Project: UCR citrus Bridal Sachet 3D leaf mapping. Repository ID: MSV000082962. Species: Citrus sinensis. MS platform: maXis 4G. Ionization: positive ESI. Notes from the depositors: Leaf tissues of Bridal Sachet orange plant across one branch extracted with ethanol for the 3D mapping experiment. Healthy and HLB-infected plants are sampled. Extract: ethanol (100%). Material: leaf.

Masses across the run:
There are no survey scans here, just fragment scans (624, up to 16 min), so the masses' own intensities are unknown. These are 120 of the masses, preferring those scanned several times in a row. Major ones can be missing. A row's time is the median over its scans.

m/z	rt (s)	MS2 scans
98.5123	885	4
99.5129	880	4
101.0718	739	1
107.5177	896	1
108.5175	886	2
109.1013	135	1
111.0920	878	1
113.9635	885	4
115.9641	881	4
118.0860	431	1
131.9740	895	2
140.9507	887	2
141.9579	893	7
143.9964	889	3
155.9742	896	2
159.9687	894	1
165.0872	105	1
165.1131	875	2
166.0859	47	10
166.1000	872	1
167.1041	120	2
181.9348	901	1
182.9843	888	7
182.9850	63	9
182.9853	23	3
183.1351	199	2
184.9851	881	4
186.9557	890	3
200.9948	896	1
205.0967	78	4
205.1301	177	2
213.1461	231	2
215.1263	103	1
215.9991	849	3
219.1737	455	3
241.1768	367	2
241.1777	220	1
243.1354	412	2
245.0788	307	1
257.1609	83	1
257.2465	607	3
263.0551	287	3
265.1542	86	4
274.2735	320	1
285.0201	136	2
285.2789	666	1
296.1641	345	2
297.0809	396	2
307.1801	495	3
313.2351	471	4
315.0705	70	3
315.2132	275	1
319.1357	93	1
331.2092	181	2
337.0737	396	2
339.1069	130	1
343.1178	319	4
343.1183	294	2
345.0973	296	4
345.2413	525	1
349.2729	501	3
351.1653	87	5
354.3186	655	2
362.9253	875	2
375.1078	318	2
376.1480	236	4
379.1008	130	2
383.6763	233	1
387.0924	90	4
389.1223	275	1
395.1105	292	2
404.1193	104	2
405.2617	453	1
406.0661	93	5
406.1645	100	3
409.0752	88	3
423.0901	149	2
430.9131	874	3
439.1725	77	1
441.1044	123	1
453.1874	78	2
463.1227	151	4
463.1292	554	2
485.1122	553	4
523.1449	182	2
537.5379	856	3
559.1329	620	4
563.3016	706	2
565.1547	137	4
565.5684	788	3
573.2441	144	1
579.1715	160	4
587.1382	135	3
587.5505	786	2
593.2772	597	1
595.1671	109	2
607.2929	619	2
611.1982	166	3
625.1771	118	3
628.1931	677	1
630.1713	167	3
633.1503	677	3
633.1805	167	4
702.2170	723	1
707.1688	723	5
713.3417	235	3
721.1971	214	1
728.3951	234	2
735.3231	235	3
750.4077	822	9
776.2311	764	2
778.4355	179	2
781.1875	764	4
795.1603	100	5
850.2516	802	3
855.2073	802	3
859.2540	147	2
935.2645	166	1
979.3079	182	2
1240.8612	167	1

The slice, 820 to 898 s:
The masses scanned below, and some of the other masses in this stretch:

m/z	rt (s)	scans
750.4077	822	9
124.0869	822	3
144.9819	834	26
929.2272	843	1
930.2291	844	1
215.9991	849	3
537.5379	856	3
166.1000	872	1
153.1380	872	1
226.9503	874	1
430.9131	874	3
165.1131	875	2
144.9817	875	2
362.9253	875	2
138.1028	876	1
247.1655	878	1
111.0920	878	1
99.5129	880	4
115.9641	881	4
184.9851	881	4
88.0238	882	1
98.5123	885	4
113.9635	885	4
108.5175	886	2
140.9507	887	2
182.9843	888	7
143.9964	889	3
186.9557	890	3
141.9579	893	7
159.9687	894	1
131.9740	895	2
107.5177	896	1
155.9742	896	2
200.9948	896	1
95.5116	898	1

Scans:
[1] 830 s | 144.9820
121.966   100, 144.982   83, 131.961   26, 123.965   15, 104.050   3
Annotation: Reads as inorganic or metal-containing ion. Estimated probability 0.80.

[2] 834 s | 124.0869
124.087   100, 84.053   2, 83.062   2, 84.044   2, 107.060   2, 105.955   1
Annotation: Mass differences fit NH3 to 107.060. Composition C6H10N3+; not identified further.

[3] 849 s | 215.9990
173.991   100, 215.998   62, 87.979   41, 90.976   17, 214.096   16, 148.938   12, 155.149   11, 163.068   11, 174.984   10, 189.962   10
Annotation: Reads as inorganic or metal-containing ion. A better scan would help confirm this. Estimated probability 0.78.

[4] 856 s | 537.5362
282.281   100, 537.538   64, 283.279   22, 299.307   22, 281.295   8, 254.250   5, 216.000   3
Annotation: Tentatively N-[2-(hexadecanoylamino)ethyl]hexadecanamide, CCCCCCCCCCCCCCCC(=O)NCCNC(=O)CCCCCCCCCCCCCCC or a related isomer (C34H68N2O2, [M+H]+). A better scan would help confirm this. Estimated probability 0.59.

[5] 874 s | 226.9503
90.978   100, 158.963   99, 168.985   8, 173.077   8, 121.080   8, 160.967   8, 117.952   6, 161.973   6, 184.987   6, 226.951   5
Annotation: Reads as salt cluster ion. A better scan would help confirm this. Estimated probability 0.95.

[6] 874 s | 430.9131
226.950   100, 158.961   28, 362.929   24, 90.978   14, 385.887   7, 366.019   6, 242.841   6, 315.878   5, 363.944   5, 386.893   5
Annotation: Reads as salt cluster ion. Estimated probability 0.80.

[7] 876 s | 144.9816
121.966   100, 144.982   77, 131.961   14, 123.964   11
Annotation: Reads as inorganic or metal-containing ion. Estimated probability 0.80.

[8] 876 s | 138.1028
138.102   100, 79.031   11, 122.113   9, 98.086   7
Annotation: Best ion formula, uncertain: C7H12N3+.

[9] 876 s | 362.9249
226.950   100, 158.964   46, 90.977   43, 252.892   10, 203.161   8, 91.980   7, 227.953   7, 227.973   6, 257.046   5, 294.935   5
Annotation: Reads as salt cluster ion. Estimated probability 0.80.

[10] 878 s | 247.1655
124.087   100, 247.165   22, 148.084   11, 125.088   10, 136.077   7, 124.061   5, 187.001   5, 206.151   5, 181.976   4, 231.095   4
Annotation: Composition C12H19N6+; not identified further. A better scan would help confirm this. Estimated probability 0.97.

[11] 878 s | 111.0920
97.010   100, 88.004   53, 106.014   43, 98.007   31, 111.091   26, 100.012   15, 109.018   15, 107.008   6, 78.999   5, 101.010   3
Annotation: Best ion formula, uncertain: C6H11N2+. A better scan would help confirm this. Some main peaks are unassigned, so the spectrum may be mixed.

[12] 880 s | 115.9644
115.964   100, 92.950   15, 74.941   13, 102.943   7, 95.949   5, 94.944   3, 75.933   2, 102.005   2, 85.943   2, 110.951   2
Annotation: Reads as inorganic or metal-containing ion. Estimated probability 0.80.

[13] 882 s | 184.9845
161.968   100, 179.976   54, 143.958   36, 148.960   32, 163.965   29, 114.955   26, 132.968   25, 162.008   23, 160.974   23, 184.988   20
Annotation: Reads as inorganic or metal-containing ion. A better scan would help confirm this. Estimated probability 0.78.

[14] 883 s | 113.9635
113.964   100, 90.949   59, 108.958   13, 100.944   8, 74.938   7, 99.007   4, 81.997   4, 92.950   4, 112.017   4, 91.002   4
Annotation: Reads as inorganic or metal-containing ion. Estimated probability 0.80.

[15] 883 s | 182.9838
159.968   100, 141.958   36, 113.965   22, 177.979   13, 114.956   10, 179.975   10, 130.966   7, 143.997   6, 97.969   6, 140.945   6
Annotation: Reads as inorganic or metal-containing ion. Estimated probability 0.80.

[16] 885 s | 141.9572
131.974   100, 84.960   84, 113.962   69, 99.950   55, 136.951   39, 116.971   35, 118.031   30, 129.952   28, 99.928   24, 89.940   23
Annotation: Reads as inorganic or metal-containing ion. A better scan would help confirm this. Estimated probability 0.78.

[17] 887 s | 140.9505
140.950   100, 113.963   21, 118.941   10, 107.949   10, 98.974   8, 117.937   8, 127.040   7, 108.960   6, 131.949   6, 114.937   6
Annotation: Reads as inorganic or metal-containing ion. A better scan would help confirm this. Estimated probability 0.76.

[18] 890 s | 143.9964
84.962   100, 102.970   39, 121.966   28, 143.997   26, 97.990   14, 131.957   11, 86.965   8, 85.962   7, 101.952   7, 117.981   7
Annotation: Reads as inorganic or metal-containing ion. Estimated probability 0.80.

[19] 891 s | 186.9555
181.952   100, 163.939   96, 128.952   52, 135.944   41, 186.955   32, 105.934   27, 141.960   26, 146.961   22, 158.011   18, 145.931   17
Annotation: Reads as inorganic or metal-containing ion. A better scan would help confirm this. Estimated probability 0.78.

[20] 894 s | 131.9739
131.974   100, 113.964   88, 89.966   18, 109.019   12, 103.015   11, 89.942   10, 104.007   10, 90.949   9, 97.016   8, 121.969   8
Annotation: Reads as inorganic or metal-containing ion. Estimated probability 0.80.

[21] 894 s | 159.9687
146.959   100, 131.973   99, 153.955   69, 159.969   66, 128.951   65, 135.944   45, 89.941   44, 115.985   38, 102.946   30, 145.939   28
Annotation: Reads as inorganic or metal-containing ion. A better scan would help confirm this. Estimated probability 0.78.

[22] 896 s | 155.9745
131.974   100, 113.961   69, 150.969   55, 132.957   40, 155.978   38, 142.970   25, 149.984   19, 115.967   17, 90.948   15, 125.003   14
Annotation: Reads as iron adduct ion (FeC4H6NO2+). Estimated probability 0.97.

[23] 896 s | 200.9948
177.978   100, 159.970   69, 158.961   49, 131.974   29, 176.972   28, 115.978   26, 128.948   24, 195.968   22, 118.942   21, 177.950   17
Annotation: Reads as inorganic or metal-containing ion. Estimated probability 0.80.

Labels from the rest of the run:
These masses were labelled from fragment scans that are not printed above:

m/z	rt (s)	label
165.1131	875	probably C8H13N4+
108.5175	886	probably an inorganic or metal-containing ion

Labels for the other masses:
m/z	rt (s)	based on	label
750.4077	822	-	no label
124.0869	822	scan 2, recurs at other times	probably C6H10N3+ (perhaps background, or a peak's tail)
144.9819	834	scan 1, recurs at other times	probably an inorganic or metal-containing ion (perhaps background, or a peak's tail)
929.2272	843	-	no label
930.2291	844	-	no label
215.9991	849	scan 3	probably an inorganic or metal-containing ion
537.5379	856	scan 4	tentatively N-[2-(hexadecanoylamino)ethyl]hexadecanamide or an isomer, C34H68N2O2 [M+H]+, usually a lab contaminant
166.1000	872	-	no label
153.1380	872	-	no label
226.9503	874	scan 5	probably a salt cluster ion
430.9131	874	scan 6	probably a salt cluster ion
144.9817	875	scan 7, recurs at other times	probably an inorganic or metal-containing ion (perhaps background, or a peak's tail)
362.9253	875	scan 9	probably a salt cluster ion
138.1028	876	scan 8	tentatively C7H12N3+
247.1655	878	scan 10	probably C12H19N6+
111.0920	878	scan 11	tentatively C6H11N2+ (the spectrum may be mixed)
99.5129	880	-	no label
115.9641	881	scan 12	probably an inorganic or metal-containing ion
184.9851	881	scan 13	probably an inorganic or metal-containing ion
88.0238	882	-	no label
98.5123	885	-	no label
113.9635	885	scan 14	probably an inorganic or metal-containing ion
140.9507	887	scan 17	probably an inorganic or metal-containing ion
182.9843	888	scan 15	probably an inorganic or metal-containing ion
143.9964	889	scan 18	probably an inorganic or metal-containing ion
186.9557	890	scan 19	probably an inorganic or metal-containing ion
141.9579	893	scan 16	probably an inorganic or metal-containing ion
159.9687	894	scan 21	probably an inorganic or metal-containing ion
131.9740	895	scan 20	probably an inorganic or metal-containing ion
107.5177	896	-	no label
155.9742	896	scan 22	probably an iron adduct ion
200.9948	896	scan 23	probably an inorganic or metal-containing ion
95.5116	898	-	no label